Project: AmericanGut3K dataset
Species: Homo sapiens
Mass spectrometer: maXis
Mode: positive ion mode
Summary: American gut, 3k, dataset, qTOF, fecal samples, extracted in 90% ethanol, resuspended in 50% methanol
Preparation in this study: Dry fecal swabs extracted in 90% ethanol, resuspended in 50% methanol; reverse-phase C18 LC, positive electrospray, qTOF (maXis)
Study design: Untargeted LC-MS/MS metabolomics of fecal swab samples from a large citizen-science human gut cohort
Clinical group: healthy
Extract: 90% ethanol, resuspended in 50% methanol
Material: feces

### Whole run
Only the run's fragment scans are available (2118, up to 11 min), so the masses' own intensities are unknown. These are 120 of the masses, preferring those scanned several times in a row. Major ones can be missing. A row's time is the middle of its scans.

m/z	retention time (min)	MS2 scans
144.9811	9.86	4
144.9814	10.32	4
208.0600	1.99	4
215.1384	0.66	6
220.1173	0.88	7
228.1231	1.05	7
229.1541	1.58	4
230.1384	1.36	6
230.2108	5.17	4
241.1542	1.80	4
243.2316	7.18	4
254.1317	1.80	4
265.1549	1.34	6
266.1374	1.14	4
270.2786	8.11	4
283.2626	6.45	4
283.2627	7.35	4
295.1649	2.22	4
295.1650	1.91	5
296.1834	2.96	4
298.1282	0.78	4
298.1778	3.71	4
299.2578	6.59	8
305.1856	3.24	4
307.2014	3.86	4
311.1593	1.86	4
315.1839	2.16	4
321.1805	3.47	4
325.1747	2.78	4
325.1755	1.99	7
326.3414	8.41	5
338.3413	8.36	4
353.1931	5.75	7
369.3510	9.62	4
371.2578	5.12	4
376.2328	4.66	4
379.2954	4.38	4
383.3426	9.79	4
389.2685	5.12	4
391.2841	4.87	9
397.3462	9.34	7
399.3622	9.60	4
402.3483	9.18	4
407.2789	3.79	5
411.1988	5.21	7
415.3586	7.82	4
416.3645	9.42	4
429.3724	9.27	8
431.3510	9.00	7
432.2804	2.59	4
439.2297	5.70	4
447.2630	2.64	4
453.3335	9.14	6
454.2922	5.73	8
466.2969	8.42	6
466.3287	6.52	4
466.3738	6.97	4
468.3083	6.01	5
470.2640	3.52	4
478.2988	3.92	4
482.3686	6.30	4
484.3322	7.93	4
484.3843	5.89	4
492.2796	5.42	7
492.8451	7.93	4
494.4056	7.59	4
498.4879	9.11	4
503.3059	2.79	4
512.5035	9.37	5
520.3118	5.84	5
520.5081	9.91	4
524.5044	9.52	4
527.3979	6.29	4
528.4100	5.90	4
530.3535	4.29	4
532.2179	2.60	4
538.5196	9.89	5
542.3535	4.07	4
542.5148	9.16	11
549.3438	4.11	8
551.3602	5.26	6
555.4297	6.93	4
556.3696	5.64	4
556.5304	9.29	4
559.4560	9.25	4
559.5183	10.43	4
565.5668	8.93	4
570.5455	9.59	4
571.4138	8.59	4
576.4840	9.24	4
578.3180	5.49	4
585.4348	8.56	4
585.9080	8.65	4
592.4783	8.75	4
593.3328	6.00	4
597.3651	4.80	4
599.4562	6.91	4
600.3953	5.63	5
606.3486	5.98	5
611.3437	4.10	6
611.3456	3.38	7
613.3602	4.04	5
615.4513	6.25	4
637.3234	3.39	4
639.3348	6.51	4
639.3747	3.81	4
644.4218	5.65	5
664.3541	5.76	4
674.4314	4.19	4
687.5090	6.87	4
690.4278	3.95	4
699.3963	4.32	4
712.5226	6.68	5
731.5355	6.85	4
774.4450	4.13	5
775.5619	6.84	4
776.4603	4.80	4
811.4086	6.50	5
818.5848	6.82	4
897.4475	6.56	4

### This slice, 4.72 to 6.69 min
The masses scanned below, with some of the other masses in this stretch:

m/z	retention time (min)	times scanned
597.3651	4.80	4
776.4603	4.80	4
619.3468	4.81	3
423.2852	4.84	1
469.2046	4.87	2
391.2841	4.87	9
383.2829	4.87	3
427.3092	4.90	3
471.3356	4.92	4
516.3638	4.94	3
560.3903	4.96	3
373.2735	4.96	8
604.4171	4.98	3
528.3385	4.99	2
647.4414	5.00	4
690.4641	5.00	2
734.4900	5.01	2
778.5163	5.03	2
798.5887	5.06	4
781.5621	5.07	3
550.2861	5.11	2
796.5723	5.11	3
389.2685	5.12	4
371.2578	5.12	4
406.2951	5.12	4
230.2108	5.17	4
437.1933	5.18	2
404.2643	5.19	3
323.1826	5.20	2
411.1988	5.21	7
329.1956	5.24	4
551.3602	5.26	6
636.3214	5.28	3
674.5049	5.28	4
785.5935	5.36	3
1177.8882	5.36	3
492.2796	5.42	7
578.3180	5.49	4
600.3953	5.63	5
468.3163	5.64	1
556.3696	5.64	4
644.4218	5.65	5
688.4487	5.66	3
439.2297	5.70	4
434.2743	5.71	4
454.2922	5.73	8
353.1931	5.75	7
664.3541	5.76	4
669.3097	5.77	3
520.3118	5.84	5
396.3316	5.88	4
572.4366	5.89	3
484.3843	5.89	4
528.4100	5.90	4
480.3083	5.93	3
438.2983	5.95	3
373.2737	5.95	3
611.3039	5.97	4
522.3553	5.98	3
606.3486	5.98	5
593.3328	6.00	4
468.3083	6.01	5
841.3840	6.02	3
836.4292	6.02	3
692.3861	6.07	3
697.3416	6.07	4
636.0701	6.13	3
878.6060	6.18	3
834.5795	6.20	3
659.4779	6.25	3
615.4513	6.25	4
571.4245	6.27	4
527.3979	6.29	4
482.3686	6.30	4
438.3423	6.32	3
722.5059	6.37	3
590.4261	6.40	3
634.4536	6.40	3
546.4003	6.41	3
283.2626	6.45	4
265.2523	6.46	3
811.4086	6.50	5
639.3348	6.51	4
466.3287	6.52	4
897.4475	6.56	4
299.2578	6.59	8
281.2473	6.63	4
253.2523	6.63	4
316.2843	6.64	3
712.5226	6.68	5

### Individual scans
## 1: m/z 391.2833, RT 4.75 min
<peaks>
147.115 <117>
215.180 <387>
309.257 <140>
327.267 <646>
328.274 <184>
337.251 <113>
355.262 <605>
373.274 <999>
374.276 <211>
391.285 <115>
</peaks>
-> C24H38O4, [M+H]+: 12-Ketolithocholic acid or an isomer (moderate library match). CC(CCC(=O)O)C1CCC2C3CCC4CC(O)CCC4(C)C3CC(=O)C12C. Compound class: Steroids and steroid derivatives.
Annotated peaks: 391.285: C24H39O4+ precursor | 373.274: C24H37O3+ loss of H2O | 355.262: C24H35O2+ loss of 2 H2O | 337.251: C24H33O+ loss of 3 H2O | 328.274: C23H36O+• | 327.267: C23H35O+ loss of CH2O2 + H2O | 309.257: C23H33+

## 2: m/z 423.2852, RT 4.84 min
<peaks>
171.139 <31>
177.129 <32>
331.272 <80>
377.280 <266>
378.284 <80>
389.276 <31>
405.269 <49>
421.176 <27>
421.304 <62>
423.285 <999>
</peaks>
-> Ion formula C23H39N2O5+; adduct and structure open.
Annotated peaks: 423.285: C23H39N2O5+ precursor | 377.280: C22H37N2O3+ loss of CH2O2 | 331.272: C21H35N2O+ loss of C2H4O4

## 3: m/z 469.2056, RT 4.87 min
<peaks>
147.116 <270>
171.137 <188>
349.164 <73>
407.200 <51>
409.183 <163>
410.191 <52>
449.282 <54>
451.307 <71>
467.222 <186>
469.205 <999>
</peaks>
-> Best ion formula, uncertain: C21H34NaO10+. A better scan would help confirm this.
Annotated peaks: 469.205: C21H34NaO10+ precursor | 407.200: C20H32NaO7+ loss of CH2O3 | 349.164: C19H25O6+ | 171.137: C10H19O2+ | 147.116: C11H15+

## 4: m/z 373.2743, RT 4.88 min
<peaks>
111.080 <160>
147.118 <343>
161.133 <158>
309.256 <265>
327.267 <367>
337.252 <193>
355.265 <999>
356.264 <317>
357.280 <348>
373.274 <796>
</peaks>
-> Ion formula C24H37O3+; adduct and structure open. A better scan would help confirm this.

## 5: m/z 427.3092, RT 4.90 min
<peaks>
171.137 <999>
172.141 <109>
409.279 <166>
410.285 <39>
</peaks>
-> Tentative formulas, best first: C22H43N4O2S+ 0.22; C25H39N4O2+ 0.14. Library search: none.

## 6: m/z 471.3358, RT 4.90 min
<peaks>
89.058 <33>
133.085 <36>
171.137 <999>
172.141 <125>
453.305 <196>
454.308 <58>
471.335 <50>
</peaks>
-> Tentative formulas, best first: C24H47N4O3S+ 0.16. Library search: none.

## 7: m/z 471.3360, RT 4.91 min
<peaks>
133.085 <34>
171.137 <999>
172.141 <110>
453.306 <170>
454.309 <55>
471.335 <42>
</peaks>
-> Tentative formulas, best first: C24H47N4O3S+ 0.25. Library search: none.

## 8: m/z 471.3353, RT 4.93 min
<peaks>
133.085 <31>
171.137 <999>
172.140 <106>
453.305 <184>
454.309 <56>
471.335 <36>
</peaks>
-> Tentative formulas, best first: C24H47N4O3S+ 0.12. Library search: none.

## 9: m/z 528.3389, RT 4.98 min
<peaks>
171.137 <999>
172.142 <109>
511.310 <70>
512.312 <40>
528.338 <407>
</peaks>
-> [M+NH4]+ of C24H46O11; best candidate, uncertain: CCCCCCCC(=O)OCCOCCOCCOCCOCCOCCOCCOCC(=O)O. Class: Carboxylic acids and derivatives.
Annotated peaks: 528.338: C24H50NO11+ precursor | 511.310: C24H47O11+ loss of NH3 | 171.137: C10H19O2+
Possible structures for C24H46O11 [M+NH4]+ (probability): CCCCCCCC(=O)OCCOCCOCCOCCOCCOCCOCCOCC(=O)O 0.62 | CCCCC(CC)C(=O)OCCOCCOCCOCCOCCOCCOCCOCC(=O)O 0.06 | none of these 0.32

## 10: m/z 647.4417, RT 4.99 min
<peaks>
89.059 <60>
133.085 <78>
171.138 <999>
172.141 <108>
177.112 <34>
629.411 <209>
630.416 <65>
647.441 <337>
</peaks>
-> Fragments with one fitting formula: 171.138 C10H19O2+, 89.059 C4H9O2+. Tentative formulas, best first: C40H59N2O5+ 0.29. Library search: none.

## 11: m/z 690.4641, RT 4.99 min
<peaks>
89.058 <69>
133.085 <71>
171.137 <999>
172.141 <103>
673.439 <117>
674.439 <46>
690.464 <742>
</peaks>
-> [M+NH4]+ of C32H64O14, probably CCCCCCCC(=O)OCCOCCOCCOCCOCCOCCOCCOCCOCCOCCOCCOCCO. Class: Fatty Acyls.
Annotated peaks: 690.464: C32H68NO14+ precursor | 171.137: C10H19O2+ | 133.085: C6H13O3+ | 89.058: C4H9O2+
Possible structures for C32H64O14 [M+NH4]+ (probability): CCCCCCCC(=O)OCCOCCOCCOCCOCCOCCOCCOCCOCCOCCOCCOCCO 0.78 | none of these 0.22

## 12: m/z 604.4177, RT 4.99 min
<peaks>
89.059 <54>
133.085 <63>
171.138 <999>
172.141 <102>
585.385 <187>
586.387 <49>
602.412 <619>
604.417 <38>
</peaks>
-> Fragments with one fitting formula: 171.138 C10H19O2+, 89.059 C4H9O2+. No formula scored well. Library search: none.

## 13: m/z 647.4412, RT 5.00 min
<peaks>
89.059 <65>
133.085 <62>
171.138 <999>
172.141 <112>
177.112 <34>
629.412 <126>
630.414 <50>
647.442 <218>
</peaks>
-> Fragments with one fitting formula: 89.059 C4H9O2+. Tentative formulas, best first: C40H59N2O5+ 0.38. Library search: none.

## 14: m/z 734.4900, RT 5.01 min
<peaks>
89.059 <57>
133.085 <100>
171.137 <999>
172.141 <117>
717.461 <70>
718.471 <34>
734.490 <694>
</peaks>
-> [M+NH4]+ of C34H68O15, probably CCCCCCCC(=O)OCCOCCOCCOCCOCCOCCOCCOCCOCCOCCOCCOCCOCCO. Class: Fatty Acyls.
Annotated peaks: 734.490: C34H72NO15+ precursor | 717.461: C34H69O15+ loss of NH3 | 171.137: C10H19O2+ | 133.085: C6H13O3+ | 89.059: C4H9O2+
Possible structures for C34H68O15 [M+NH4]+ (probability): CCCCCCCC(=O)OCCOCCOCCOCCOCCOCCOCCOCCOCCOCCOCCOCCOCCO 0.74 | CCCCC(CC)C(=O)OCCOCCOCCOCCOCCOCCOCCOCCOCCOCCOCCOCCOCCO 0.04 | none of these 0.22

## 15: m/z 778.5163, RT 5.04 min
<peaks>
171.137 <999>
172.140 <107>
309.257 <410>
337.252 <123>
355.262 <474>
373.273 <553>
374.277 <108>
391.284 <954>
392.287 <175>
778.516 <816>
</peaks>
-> [M+NH4]+ of C36H72O16; best candidate, uncertain: CCCCCCCC(=O)OCCOCCOCCOCCOCCOCCOCCOCCOCCOCCOCCOCCOCCOCCO. Class: Fatty Acyls.
Annotated peaks: 778.516: C36H76NO16+ precursor | 391.284: C24H39O4+ | 373.273: C24H37O3+ | 355.262: C24H35O2+ | 337.252: C24H33O+ | 309.257: C23H33+ | 171.137: C10H19O2+
Possible structures for C36H72O16 [M+NH4]+ (probability): CCCCCCCC(=O)OCCOCCOCCOCCOCCOCCOCCOCCOCCOCCOCCOCCOCCOCCO 0.68 | CCCCC(CC)C(=O)OCCOCCOCCOCCOCCOCCOCCOCCOCCOCCOCCOCCOCCOCCO 0.04 | none of these 0.28

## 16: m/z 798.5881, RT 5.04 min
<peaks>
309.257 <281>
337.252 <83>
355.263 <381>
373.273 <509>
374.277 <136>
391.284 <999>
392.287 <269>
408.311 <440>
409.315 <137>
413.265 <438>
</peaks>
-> Ion formula C48H80NO8+; adduct and structure open. Another ion of the same compound would help confirm this.
Annotated peaks: 413.265: C26H37O4+ | 408.311: C24H42NO4+ | 391.284: C24H39O4+ | 373.273: C24H37O3+ | 355.263: C24H35O2+ | 337.252: C24H33O+ | 309.257: C23H33+

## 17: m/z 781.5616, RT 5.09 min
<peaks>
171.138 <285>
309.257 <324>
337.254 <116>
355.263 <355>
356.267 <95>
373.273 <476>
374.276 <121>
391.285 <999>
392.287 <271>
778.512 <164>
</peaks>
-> Ion formula C48H77O8+; adduct and structure open. Class: Steroids and steroid derivatives.
Annotated peaks: 391.285: C24H39O4+ | 373.273: C24H37O3+ | 355.263: C24H35O2+ | 309.257: C23H33+ | 171.138: C10H19O2+

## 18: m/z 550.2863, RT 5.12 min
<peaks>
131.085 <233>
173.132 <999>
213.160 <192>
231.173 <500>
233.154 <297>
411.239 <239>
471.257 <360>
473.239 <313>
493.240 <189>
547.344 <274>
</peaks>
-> Best ion formula, uncertain: C25H44NO12+. A better scan would help confirm this.
Annotated peaks: 473.239: C23H37O10+ loss of C2H7NO2 | 471.257: C24H39O9+ loss of CH5NO3 | 233.154: C15H21O2+ | 231.173: C16H23O+ | 173.132: C13H17+ | 131.085: C10H11+

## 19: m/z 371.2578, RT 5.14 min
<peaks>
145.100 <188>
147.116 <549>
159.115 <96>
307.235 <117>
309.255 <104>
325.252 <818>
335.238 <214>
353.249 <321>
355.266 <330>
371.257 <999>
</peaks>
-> Tentatively 3,12-Diketocholanic acid, CC(CCC(=O)O)C1CCC2C3CCC4CC(=O)CCC4(C)C3CC(=O)C12C or a related isomer (C24H36O4, [M+H-H2O]+). Class: Steroids and steroid derivatives.
Annotated peaks: 371.257: C24H35O3+ precursor | 325.252: C23H33O+ loss of CH2O2 | 309.255: C23H33+ loss of CH2O3 | 147.116: C11H15+ | 145.100: C11H13+
Possible structures for C24H36O4 [M+H-H2O]+ (probability): 3,12-Diketocholanic acid, CC(CCC(=O)O)C1CCC2C3CCC4CC(=O)CCC4(C)C3CC(=O)C12C 0.39 | 3,6-Diketocholanic acid, CC(CCC(=O)O)C1CCC2C3CC(=O)C4CC(=O)CCC4(C)C3CCC12C 0.03 | none of these 0.58

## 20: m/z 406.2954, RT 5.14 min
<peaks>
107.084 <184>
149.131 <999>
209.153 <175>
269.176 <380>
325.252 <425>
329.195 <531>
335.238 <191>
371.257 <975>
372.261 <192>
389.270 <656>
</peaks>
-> Elutes with scan 19, and the two masses fit one molecule, C24H36O4, as [M+H-H2O]+ there and [M+NH4]+ here. So this ion is probably C24H40NO4+.
Annotated peaks: 371.257: C24H35O3+ loss of H2O + NH3 | 325.252: C23H33O+ | 209.153: C13H21O2+ loss of C11H19NO2 | 149.131: C11H17+ | 107.084: C8H11+
Possible structures for C24H36O4 [M+NH4]+ (probability): 3,12-Diketocholanic acid, CC(CCC(=O)O)C1CCC2C3CCC4CC(=O)CCC4(C)C3CC(=O)C12C 0.20 | 3,7-Diketocholanic acid, CC(CCC(=O)O)C1CCC2C3C(=O)CC4CC(=O)CCC4(C)C3CCC12C 0.07 | 3,6-Diketocholanic acid, CC(CCC(=O)O)C1CCC2C3CC(=O)C4CC(=O)CCC4(C)C3CCC12C 0.04 | 3,11-Dioxo-5beta-cholan-24-oic Acid, CC(CCC(=O)O)C1CCC2C3CCC4CC(=O)CCC4(C)C3C(=O)CC12C 0.03 | none of these 0.66

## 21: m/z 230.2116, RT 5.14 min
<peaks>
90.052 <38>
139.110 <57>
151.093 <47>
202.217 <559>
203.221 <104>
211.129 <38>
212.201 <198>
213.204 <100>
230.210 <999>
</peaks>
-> C13H28NO2+; most likely C13H27NO2 as [M+H]+. No structure assigned. A better scan would help confirm this.
Annotated peaks: 230.210: C13H28NO2+ precursor | 212.201: C13H26NO+ loss of H2O | 202.217: C12H28NO+ loss of CO

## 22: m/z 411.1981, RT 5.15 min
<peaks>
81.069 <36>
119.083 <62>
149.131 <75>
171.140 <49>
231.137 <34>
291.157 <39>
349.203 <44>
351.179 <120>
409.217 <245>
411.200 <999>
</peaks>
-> Best ion formula, uncertain: C19H32NaO8+.

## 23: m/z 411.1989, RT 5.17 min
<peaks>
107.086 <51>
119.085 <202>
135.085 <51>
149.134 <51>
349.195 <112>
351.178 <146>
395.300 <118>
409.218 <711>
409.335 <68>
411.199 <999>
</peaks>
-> Best ion formula, uncertain: C19H32NaO8+.

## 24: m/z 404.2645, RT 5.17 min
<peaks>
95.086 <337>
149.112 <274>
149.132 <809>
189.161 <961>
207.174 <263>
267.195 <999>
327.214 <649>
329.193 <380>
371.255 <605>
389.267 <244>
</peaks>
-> C20H38NO7+; most likely C20H34O7 as [M+NH4]+. No structure assigned. A better scan would help confirm this.
Annotated peaks: 329.193: C17H29O6+ loss of C3H9NO | 327.214: C18H31O5+ loss of C2H7NO2 | 267.195: C16H27O3+ loss of C4H11NO4 | 207.174: C14H23O+ loss of C6H15NO6 | 149.132: C11H17+ | 95.086: C7H11+

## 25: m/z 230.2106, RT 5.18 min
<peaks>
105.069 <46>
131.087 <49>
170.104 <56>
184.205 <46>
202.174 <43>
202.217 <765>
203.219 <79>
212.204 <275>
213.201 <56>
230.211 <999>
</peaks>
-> Ion formula C13H28NO2+; adduct and structure open. A better scan would help confirm this.

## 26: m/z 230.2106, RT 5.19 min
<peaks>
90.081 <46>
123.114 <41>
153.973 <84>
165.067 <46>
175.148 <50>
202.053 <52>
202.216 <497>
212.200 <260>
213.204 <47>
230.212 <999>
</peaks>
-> Neutral losses: H2O to 212.200, CO to 202.216. Tentative formulas, best first: C13H28NO2+ 0.74. If right, neutral C13H27NO2, [M+H]+. If C13H28NO2+: fragments: 212.200 C13H26NO+, 202.216 C12H28NO+. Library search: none.

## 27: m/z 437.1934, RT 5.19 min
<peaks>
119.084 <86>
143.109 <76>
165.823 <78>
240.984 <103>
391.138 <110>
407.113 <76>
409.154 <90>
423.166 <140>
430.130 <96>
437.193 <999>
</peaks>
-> Best ion formula, uncertain: C24H30NaO6+. A better scan would help confirm this.

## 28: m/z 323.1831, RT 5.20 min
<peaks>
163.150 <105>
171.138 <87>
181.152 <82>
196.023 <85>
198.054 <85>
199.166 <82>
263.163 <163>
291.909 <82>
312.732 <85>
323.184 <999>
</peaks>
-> Fragments with one fitting formula: 171.138 C10H19O2+. No formula scored well. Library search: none.

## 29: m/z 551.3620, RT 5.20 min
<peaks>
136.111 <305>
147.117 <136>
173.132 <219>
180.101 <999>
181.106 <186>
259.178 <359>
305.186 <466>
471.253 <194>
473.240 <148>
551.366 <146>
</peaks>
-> Fragments with one fitting formula: 173.132 C13H17+, 147.117 C11H15+, 136.111 C9H14N+. No formula scored well. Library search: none.

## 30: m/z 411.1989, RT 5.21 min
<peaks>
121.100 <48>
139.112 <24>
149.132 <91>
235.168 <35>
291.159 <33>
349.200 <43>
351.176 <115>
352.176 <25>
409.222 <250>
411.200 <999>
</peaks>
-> Ion formula C19H32NaO8+; adduct and structure open. A better scan would help confirm this.
Annotated peaks: 411.200: C19H32NaO8+ precursor | 351.176: C17H28NaO6+ loss of C2H4O2 | 291.159: C17H23O4+ | 235.168: C15H23O2+ loss of C4H9NaO6 | 149.132: C11H17+ | 139.112: C9H15O+ | 121.100: C9H13+

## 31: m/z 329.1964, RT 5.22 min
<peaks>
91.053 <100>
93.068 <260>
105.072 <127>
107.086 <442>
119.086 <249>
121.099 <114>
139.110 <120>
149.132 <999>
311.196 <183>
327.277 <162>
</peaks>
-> Ion formula C17H29O6+; adduct and structure open. A better scan would help confirm this.

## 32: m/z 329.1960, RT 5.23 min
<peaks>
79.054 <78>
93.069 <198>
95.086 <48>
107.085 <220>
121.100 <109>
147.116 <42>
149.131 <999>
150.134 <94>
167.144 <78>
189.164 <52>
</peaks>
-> C17H29O6+; most likely C17H28O6 as [M+H]+. No structure assigned. Class: Carboxylic acids and derivatives.
Annotated peaks: 189.164: C14H21+ loss of C3H8O6 | 149.131: C11H17+ loss of C6H12O6 | 147.116: C11H15+ loss of C6H14O6 | 121.100: C9H13+ | 107.085: C8H11+ | 95.086: C7H11+ | 93.069: C7H9+ | 79.054: C6H7+

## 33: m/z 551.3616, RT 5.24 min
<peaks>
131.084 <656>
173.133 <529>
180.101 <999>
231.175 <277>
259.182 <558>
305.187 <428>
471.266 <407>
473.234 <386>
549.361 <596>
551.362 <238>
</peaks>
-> Fragments with one fitting formula: 173.133 C13H17+, 131.084 C10H11+. No formula scored well. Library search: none.

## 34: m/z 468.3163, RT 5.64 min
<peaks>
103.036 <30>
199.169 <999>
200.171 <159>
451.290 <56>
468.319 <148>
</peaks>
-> [M+NH4]+ of C22H42O9; best candidate, uncertain: CCCCCCCCCC(=O)OCCOCCOCCOCCOCCOCC(=O)O. Another ion of the same compound would help confirm this.
Annotated peaks: 468.319: C22H46NO9+ precursor | 451.290: C22H43O9+ loss of NH3 | 199.169: C12H23O2+

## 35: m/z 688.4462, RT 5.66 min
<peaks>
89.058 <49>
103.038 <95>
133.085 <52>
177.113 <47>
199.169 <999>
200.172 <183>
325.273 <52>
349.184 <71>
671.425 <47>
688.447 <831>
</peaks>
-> C32H66NO14+; most likely C32H62O14 as [M+NH4]+. No structure assigned. Class: Carboxylic acids and derivatives.
Annotated peaks: 688.447: C32H66NO14+ precursor | 349.184: C16H29O8+ | 325.273: C20H37O3+ | 199.169: C12H23O2+ | 133.085: C6H13O3+ | 103.038: C4H7O3+
Possible structures for C32H62O14 [M+NH4]+ (probability): CCCCCCCCCC(=O)OCCOCCOCCOCCOCCOCCOCCOCCOCCOCCOCC(=O)O 0.50 | CCCCCCCCCC(=O)OCCOC(=O)COCCOCCOCCOCCOCCOCCOCCOCCOCCO (in silico) 0.05 | none of these 0.45

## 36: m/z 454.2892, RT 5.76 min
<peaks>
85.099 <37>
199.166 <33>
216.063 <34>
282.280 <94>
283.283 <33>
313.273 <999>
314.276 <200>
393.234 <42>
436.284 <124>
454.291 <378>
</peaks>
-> Lipid LPE 16:0 (C21H44NO7P, [M+H]+), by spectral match. (lysophosphatidylethanolamine).
Annotated peaks: 454.291: C21H45NO7P+ precursor | 313.273: C19H37O3+ loss of C2H8NO4P | 282.280: C18H36NO+ loss of C3H9O6P | 216.063: C5H15NO6P+

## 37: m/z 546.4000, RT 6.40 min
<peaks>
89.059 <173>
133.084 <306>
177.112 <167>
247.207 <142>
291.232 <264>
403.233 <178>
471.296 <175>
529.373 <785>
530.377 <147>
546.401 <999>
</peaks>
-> C29H56NO8+; most likely C29H52O8 as [M+NH4]+. No structure assigned.
Annotated peaks: 546.401: C29H56NO8+ precursor | 529.373: C29H53O8+ loss of NH3 | 403.233: C20H35O8+ loss of C9H21N | 291.232: C19H31O2+
Possible structures for C29H52O8 [M+NH4]+ (probability): CCCCCCC(C)(C)c1ccc(OCCOCCOCCOCCOCCOCCOCCO)cc1 0.30 | CCCCCCCCCc1ccc(OCCOCCOCCOCCOCCOCCOCCO)cc1 0.15 | CCC(C)CCC(CC)c1ccc(OCCOCCOCCOCCOCCOCCOCCO)cc1 0.05 | CC(C)CCCCCCc1ccc(OCCOCCOCCOCCOCCOCCOCCO)cc1 0.04 | none of these 0.46

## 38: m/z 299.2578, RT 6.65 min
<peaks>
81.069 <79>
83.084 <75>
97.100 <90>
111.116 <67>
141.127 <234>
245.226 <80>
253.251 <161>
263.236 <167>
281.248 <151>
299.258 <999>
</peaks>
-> Ion formula C18H35O3+; adduct and structure open. Class: Fatty Acyls.
Annotated peaks: 299.258: C18H35O3+ precursor | 281.248: C18H33O2+ loss of H2O | 263.236: C18H31O+ loss of 2 H2O | 253.251: C17H33O+ loss of CH2O2 | 245.226: C18H29+ loss of 3 H2O | 141.127: C9H17O+ loss of C9H18O2 | 111.116: C8H15+ loss of C10H20O3 | 97.100: C7H13+ | 83.084: C6H11+ | 81.069: C6H9+

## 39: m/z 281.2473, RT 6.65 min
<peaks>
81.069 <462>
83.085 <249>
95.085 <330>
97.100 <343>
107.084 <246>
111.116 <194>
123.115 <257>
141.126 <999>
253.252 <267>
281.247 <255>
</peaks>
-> Ion formula C18H33O2+; adduct and structure open.
Annotated peaks: 281.247: C18H33O2+ precursor | 253.252: C17H33O+ loss of CO | 141.126: C9H17O+ loss of C9H16O | 123.115: C9H15+ loss of C9H18O2 | 111.116: C8H15+ loss of C10H18O2 | 97.100: C7H13+ loss of C11H20O2 | 95.085: C7H11+ loss of C11H22O2 | 83.085: C6H11+ loss of C12H22O2 | 81.069: C6H9+

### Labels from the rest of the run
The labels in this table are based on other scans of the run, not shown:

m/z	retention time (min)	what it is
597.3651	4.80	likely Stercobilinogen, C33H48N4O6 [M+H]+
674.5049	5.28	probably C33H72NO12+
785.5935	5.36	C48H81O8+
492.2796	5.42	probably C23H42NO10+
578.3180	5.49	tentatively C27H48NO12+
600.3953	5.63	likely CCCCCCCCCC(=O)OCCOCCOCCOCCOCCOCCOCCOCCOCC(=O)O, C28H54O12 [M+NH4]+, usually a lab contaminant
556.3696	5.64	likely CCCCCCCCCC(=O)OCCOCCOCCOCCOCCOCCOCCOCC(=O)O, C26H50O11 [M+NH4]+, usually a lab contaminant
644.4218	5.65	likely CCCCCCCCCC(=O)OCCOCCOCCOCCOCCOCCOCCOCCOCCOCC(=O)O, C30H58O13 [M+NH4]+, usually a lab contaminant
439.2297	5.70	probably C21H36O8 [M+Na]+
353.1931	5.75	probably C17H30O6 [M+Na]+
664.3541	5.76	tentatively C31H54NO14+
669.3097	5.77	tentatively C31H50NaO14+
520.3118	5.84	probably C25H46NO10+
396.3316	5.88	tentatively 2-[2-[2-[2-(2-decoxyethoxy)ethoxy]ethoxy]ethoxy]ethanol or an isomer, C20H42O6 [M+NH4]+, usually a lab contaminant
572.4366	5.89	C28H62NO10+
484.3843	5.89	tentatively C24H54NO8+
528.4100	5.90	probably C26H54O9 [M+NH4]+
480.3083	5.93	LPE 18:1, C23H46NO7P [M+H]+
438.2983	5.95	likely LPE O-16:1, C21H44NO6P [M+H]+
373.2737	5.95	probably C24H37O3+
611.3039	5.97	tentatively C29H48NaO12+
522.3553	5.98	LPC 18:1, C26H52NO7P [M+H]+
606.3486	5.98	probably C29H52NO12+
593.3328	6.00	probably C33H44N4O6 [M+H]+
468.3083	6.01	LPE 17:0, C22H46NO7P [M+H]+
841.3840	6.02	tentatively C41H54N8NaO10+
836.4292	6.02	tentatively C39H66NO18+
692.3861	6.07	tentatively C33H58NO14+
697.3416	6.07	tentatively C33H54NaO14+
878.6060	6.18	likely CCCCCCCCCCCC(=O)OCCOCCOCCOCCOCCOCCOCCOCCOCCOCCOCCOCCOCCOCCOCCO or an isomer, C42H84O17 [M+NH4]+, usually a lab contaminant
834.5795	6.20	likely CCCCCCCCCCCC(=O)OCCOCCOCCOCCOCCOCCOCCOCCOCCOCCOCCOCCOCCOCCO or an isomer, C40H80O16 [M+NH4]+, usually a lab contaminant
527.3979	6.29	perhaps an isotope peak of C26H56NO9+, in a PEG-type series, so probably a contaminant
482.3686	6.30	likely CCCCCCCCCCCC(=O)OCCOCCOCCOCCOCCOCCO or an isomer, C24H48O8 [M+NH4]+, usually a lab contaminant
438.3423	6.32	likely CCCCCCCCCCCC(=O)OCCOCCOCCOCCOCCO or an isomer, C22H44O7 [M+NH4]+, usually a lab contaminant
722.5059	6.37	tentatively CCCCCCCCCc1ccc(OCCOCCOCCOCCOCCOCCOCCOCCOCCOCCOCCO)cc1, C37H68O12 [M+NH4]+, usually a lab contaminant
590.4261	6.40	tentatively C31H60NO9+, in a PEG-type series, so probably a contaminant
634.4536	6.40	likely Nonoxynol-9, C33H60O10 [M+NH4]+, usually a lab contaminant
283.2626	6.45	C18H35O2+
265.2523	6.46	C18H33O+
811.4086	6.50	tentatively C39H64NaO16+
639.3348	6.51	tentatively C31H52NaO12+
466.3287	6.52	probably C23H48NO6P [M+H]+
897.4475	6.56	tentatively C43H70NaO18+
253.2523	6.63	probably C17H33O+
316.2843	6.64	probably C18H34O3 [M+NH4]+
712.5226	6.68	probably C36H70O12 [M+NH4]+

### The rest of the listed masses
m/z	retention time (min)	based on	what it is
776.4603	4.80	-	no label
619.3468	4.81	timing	probably [M+Na]+ of the molecule that gives 597.3651 (likely Stercobilinogen)
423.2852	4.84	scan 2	C23H39N2O5+
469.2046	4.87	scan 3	tentatively C21H34NaO10+
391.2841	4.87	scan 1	tentatively 12-Ketolithocholic acid or an isomer, C24H38O4 [M+H]+
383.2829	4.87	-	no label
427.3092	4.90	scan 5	no label
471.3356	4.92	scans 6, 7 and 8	no label
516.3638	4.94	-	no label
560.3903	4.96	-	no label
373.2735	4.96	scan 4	probably C24H37O3+
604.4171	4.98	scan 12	no label
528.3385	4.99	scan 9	tentatively CCCCCCCC(=O)OCCOCCOCCOCCOCCOCCOCCOCC(=O)O, C24H46O11 [M+NH4]+, usually a lab contaminant
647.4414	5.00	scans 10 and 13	no label
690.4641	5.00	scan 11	likely CCCCCCCC(=O)OCCOCCOCCOCCOCCOCCOCCOCCOCCOCCOCCOCCO, C32H64O14 [M+NH4]+, usually a lab contaminant
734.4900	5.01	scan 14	likely CCCCCCCC(=O)OCCOCCOCCOCCOCCOCCOCCOCCOCCOCCOCCOCCOCCO, C34H68O15 [M+NH4]+, usually a lab contaminant
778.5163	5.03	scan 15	tentatively CCCCCCCC(=O)OCCOCCOCCOCCOCCOCCOCCOCCOCCOCCOCCOCCOCCOCCO, C36H72O16 [M+NH4]+, usually a lab contaminant
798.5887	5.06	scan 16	probably C48H80NO8+
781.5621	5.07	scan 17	C48H77O8+
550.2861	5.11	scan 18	tentatively C25H44NO12+
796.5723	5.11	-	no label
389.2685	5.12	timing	probably [M+H]+ of the molecule that gives 371.2578 (tentatively 3,12-Diketocholanic acid or an isomer)
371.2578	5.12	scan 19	tentatively 3,12-Diketocholanic acid or an isomer, C24H36O4 [M+H-H2O]+
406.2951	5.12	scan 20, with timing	probably [M+NH4]+ of the molecule that gives 371.2578 (tentatively 3,12-Diketocholanic acid or an isomer)
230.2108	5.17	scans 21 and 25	probably C13H27NO2 [M+H]+
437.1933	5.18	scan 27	tentatively C24H30NaO6+
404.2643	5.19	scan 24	probably C20H34O7 [M+NH4]+
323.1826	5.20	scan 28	no label
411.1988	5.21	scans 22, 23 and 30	tentatively C19H32NaO8+
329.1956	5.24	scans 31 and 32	probably C17H28O6 [M+H]+
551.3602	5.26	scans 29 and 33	no label
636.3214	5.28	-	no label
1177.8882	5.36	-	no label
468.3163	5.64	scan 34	tentatively CCCCCCCCCC(=O)OCCOCCOCCOCCOCCOCC(=O)O, C22H42O9 [M+NH4]+, usually a lab contaminant
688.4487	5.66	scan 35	probably C32H62O14 [M+NH4]+, in a PEG-type series, so probably a contaminant
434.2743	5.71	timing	probably [M+NH4]+ of the molecule that gives 439.2297 (C21H36O8)
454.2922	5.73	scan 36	putatively LPE 16:0, C21H44NO7P [M+H]+
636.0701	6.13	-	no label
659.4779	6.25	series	probably an ethoxylated polymer, in a series with steps of C2H4O
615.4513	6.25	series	probably an ethoxylated polymer, in a series with steps of C2H4O
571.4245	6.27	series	probably an ethoxylated polymer, in a series with steps of C2H4O
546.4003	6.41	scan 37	probably C29H52O8 [M+NH4]+, in a PEG-type series, so probably a contaminant
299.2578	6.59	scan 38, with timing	probably [M+H]+ of the molecule that gives 316.2843 (C18H34O3)
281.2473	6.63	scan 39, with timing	probably [M+H-H2O]+ of the molecule that gives 316.2843 (C18H34O3)

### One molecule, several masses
- At 4.80 min, 2 masses probably come from one molecule, likely Stercobilinogen (C33H48N4O6): 597.3651 [M+H]+ and 619.3468 [M+Na]+.
- At 5.12 min, 3 masses probably come from one molecule, tentatively 3,12-Diketocholanic acid or an isomer (C24H36O4): 371.2578 [M+H-H2O]+, 389.2685 [M+H]+ and 406.2951 [M+NH4]+.
- At 5.70 min, 2 masses probably come from one molecule, C21H36O8: 439.2297 [M+Na]+ and 434.2743 [M+NH4]+.
- At 6.64 min, 3 masses probably come from one molecule, C18H34O3: 316.2843 [M+NH4]+, 299.2578 [M+H]+ and 281.2473 [M+H-H2O]+.